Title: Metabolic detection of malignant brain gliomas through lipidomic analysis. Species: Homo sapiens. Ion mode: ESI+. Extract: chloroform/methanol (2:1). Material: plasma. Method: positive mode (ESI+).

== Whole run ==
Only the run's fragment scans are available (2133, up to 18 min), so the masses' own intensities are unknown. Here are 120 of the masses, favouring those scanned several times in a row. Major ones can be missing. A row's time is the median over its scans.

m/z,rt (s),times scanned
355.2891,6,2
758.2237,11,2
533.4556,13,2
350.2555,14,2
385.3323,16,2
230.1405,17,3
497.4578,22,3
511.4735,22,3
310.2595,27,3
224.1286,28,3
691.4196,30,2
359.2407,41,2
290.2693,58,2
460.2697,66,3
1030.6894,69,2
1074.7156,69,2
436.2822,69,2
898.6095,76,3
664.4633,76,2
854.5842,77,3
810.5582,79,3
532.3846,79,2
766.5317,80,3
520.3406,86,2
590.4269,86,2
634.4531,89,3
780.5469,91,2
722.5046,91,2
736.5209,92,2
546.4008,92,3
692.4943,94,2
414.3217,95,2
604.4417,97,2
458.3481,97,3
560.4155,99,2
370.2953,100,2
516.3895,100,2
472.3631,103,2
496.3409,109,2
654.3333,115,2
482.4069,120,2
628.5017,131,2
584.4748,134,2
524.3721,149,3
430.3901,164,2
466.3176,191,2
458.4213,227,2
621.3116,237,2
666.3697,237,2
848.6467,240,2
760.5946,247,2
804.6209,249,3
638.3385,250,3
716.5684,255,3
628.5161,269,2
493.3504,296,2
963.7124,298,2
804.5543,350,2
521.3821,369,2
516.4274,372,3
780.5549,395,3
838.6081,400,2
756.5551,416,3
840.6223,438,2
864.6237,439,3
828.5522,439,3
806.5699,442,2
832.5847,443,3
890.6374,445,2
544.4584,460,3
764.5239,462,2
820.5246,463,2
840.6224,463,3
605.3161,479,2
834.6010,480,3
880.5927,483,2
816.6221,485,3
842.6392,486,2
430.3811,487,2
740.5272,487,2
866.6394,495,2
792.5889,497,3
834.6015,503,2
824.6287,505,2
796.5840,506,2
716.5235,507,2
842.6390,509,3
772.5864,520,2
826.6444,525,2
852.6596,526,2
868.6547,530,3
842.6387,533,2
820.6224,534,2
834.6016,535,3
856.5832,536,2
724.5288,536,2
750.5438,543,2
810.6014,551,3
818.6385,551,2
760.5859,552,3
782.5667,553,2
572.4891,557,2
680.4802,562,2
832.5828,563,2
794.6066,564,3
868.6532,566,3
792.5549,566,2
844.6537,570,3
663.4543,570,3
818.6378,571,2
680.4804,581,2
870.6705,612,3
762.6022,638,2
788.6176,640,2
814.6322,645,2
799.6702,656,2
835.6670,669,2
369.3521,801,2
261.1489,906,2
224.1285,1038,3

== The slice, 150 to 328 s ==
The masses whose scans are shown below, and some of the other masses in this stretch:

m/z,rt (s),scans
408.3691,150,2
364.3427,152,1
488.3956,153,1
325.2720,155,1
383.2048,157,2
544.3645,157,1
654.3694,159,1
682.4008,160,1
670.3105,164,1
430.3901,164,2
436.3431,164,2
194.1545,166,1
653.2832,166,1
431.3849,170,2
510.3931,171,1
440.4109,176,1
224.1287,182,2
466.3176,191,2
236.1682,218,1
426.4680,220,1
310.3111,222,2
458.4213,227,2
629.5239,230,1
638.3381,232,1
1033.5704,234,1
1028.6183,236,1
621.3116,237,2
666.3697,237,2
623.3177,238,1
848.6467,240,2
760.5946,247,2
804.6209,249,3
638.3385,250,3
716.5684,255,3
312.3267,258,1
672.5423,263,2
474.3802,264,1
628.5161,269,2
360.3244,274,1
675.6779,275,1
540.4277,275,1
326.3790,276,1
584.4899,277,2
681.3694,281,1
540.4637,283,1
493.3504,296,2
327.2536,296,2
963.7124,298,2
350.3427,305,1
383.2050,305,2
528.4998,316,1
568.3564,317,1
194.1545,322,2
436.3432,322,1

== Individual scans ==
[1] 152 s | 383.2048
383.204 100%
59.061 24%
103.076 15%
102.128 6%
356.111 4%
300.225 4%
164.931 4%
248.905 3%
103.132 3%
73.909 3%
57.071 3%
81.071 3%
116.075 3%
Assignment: Low-mass fragments fit 103.076 C5H11O2+, 102.128 C6H16N+, 81.071 C6H9+, 57.071 C4H9+.

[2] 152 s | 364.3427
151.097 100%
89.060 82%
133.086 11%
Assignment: Ion C20H46NO4+, likely [M+NH4]+ of C20H42O4; structure open. Confidence 0.96. Class: Organooxygen compounds.
Possible structures for C20H42O4 [M+NH4]+ (probability):
  2-[2-(2-tetradecoxyethoxy)ethoxy]ethanol, CCCCCCCCCCCCCCOCCOCCOCCO: 0.59
  something else: 0.41
Fragment ions:
  151.097: C6H15O4+

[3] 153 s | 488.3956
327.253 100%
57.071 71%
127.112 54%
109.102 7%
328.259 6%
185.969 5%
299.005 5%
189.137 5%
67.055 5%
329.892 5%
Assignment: Best ion formula, uncertain: C27H54NO6+.
Fragment ions:
  57.071: C4H9+
  67.055: C5H7+
  109.102: C8H13+
  127.112: C8H15O+

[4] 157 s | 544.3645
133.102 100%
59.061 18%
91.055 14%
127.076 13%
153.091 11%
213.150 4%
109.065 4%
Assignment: Best ion formula, uncertain: C32H50NO6+. Confidence 0.69.
Fragment ions:
  91.055: C7H7+
  109.065: C7H9O+
  127.076: C7H11O2+
  133.102: C10H13+
  153.091: C9H13O2+
  213.150: C12H21O3+

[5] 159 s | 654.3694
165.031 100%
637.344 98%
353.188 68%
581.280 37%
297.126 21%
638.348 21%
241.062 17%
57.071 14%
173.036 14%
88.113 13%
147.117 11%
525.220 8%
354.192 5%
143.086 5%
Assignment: Low-mass fragments fit 147.117 C11H15+, 88.113 C5H14N+, 57.071 C4H9+.

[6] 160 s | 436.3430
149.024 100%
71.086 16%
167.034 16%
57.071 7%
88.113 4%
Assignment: Ion C26H46NO4+, likely [M+NH4]+ of C26H42O4; structure open. Confidence 0.93. Class: Benzene and substituted derivatives.
Possible structures for C26H42O4 [M+NH4]+ (probability):
  Dinonyl phthalate, CCCCCCCCCOC(=O)c1ccccc1C(=O)OCCCCCCCCC: 0.11
  Octyl decyl phthalate, CCCCCCCCCCOC(=O)c1ccccc1C(=O)OCCCCCCCC: 0.05
  1-O-heptyl 2-O-undecyl benzene-1,2-dicarboxylate, CCCCCCCCCCCOC(=O)c1ccccc1C(=O)OCCCCCCC: 0.04
  bis(2-ethylheptyl) benzene-1,2-dicarboxylate, CCCCCC(CC)COC(=O)c1ccccc1C(=O)OCC(CC)CCCCC: 0.03
  something else: 0.77
Fragment ions:
  57.071: C4H9+
  71.086: C5H11+
  149.024: C8H5O3+
  167.034: C8H7O4+

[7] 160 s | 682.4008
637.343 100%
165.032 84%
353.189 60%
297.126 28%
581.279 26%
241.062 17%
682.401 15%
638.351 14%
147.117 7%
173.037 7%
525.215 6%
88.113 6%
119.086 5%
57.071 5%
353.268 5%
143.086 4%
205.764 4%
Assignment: Low-mass fragments fit 119.086 C9H11+, 88.113 C5H14N+.

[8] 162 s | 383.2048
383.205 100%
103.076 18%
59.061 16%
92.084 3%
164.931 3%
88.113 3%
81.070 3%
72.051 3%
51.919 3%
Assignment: Low-mass fragments fit 103.076 C5H11O2+, 88.113 C5H14N+, 81.070 C6H9+, 59.061 C2H7N2+. Ranked ion formulas (unconfirmed): C16H27N6O5+ 0.15.

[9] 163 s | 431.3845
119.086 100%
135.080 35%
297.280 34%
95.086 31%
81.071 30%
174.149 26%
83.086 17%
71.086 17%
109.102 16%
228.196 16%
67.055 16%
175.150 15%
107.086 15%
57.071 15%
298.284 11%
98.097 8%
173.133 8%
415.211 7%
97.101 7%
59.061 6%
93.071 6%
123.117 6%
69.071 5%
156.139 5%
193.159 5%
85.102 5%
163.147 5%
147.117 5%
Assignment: Low-mass fragments fit 173.133 C13H17+, 123.117 C9H15+, 119.086 C9H11+, 109.102 C8H13+, 107.086 C8H11+, 98.097 C6H12N+, 97.101 C7H13+, 95.086 C7H11+, 93.071 C7H9+, 85.102 C6H13+, 83.086 C6H11+, 81.071 C6H9+, 71.086 C5H11+, 69.071 C5H9+, 67.055 C5H7+, 59.061 C2H7N2+, 57.071 C4H9+.

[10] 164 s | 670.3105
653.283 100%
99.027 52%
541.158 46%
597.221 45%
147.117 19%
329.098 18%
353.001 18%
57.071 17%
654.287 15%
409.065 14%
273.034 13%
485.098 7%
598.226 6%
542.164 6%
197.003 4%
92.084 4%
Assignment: Low-mass fragments fit 147.117 C11H15+, 57.071 C4H9+.

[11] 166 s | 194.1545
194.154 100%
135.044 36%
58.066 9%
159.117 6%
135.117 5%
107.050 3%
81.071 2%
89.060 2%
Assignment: Ion C12H20NO+, likely [M+H]+ of C12H19NO; structure open.

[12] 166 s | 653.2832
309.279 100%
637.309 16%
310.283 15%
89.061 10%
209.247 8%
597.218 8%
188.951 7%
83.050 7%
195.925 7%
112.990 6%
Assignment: Low-mass fragments fit 89.061 C4H9O2+, 83.050 C5H7O+.

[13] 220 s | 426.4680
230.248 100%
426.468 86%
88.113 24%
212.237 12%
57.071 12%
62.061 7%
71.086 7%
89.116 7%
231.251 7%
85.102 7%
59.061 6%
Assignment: Composition C28H60NO+; not identified further.

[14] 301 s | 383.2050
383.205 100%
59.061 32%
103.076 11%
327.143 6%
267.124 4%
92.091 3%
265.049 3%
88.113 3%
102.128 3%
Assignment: Best ion formula, uncertain: C18H32NaO7+. This spectrum alone may not be enough to confirm it.

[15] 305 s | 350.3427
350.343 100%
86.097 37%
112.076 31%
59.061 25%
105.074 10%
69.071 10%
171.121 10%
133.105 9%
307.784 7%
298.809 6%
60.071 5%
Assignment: Ion C23H44NO+, likely [M+H]+ of C23H43NO; structure open. Confidence 0.94. Class: Piperidines.
Fragment ions:
  69.071: C5H9+
  86.097: C5H12N+
  112.076: C6H10NO+
  350.343: precursor

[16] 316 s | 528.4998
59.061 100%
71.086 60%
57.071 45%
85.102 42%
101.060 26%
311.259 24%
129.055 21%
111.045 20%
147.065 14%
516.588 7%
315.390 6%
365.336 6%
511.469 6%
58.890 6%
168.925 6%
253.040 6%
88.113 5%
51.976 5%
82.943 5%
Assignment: Ion C32H66NO4+, likely [M+NH4]+ of C32H62O4; structure open. Confidence 0.90. Class: Fatty Acyls.
Possible structures for C32H62O4 [M+NH4]+ (probability):
  bis(11-methyldodecyl) hexanedioate, CC(C)CCCCCCCCCCOC(=O)CCCCC(=O)OCCCCCCCCCCC(C)C: 0.16
  ditridecyl hexanedioate, CCCCCCCCCCCCCOC(=O)CCCCC(=O)OCCCCCCCCCCCCC: 0.12
  something else: 0.72
Fragment ions:
  57.071: C4H9+
  71.086: C5H11+
  85.102: C6H13+
  101.060: C5H9O2+
  111.045: C6H7O2+
  129.055: C6H9O3+
  147.065: C6H11O4+

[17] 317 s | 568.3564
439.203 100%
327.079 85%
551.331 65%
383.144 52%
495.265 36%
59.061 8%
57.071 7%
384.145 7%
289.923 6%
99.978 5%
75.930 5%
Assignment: Best ion formula, uncertain: C34H51NO4P+. A better scan would help confirm this.

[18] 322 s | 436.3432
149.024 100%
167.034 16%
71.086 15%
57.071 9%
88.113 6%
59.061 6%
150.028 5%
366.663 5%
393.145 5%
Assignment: Ion C26H46NO4+, likely [M+NH4]+ of C26H42O4; structure open. Confidence 0.91. Class: Benzene and substituted derivatives.
Possible structures for C26H42O4 [M+NH4]+ (probability):
  Dinonyl phthalate, CCCCCCCCCOC(=O)c1ccccc1C(=O)OCCCCCCCCC: 0.11
  Octyl decyl phthalate, CCCCCCCCCCOC(=O)c1ccccc1C(=O)OCCCCCCCC: 0.05
  1-O-heptyl 2-O-undecyl benzene-1,2-dicarboxylate, CCCCCCCCCCCOC(=O)c1ccccc1C(=O)OCCCCCCC: 0.04
  bis(2-ethylheptyl) benzene-1,2-dicarboxylate, CCCCCC(CC)COC(=O)c1ccccc1C(=O)OCC(CC)CCCCC: 0.03
  something else: 0.77
Fragment ions:
  57.071: C4H9+
  71.086: C5H11+
  149.024: C8H5O3+

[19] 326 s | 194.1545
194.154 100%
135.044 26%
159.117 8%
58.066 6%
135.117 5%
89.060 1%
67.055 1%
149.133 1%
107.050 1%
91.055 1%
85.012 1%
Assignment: Ion C12H20NO+, likely [M+H]+ of C12H19NO; structure open.

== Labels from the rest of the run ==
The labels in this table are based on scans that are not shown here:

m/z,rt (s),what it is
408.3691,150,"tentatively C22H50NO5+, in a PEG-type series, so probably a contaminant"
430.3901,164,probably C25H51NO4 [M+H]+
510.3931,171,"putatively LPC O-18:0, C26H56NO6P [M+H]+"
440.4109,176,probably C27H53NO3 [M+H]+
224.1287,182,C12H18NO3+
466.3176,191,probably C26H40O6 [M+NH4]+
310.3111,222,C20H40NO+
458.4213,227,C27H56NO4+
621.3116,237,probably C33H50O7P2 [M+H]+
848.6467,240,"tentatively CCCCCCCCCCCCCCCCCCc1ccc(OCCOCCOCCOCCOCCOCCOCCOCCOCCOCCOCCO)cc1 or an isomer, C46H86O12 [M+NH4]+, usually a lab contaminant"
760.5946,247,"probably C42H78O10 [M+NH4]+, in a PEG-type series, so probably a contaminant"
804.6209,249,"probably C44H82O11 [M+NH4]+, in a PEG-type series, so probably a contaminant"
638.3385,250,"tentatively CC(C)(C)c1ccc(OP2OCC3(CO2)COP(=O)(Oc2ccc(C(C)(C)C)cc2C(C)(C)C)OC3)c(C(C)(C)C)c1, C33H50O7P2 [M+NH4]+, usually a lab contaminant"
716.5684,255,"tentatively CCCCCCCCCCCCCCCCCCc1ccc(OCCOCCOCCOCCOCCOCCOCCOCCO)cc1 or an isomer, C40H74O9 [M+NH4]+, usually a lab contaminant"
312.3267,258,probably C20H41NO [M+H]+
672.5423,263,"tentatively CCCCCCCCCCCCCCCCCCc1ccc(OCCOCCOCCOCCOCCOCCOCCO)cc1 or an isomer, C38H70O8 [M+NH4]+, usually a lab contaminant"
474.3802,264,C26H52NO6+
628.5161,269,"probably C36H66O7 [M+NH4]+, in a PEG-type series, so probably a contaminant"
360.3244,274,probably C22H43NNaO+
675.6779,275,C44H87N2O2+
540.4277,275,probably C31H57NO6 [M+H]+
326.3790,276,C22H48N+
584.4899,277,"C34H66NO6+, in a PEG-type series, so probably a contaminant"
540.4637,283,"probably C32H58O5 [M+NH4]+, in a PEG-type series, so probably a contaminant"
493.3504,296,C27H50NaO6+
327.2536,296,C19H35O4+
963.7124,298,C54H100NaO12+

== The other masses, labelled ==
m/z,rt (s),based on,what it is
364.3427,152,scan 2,"probably C20H42O4 [M+NH4]+, in a PEG-type series, so probably a contaminant"
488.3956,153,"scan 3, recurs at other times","tentatively C27H54NO6+ (perhaps background, or a peak's tail)"
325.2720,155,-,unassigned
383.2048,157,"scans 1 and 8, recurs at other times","unassigned (perhaps background, or a peak's tail)"
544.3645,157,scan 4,tentatively C32H50NO6+
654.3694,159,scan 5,unassigned
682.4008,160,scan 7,unassigned
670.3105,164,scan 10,unassigned
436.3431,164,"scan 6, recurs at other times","probably C26H42O4 [M+NH4]+ (perhaps background, or a peak's tail)"
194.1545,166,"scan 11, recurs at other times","probably C12H19NO [M+H]+ (perhaps background, or a peak's tail)"
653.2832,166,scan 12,unassigned
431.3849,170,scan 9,unassigned
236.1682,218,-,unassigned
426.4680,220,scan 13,probably C28H60NO+
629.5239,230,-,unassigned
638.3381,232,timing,probably [M+NH4]+ of the molecule that gives 621.3116 (C33H50O7P2)
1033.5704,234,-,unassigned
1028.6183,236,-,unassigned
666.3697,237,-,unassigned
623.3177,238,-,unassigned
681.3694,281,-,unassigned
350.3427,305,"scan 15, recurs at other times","probably C23H43NO [M+H]+ (perhaps background, or a peak's tail)"
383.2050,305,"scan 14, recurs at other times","tentatively C18H32NaO7+ (perhaps background, or a peak's tail)"
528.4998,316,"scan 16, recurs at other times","probably C32H62O4 [M+NH4]+ (perhaps background, or a peak's tail)"
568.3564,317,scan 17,tentatively C34H51NO4P+
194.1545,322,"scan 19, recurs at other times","probably C12H19NO [M+H]+ (perhaps background, or a peak's tail)"
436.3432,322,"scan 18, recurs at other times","probably C26H42O4 [M+NH4]+ (perhaps background, or a peak's tail)"

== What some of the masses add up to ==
- At 237 s, 2 masses probably come from one molecule, C33H50O7P2: 621.3116 [M+H]+ and 638.3381 [M+NH4]+.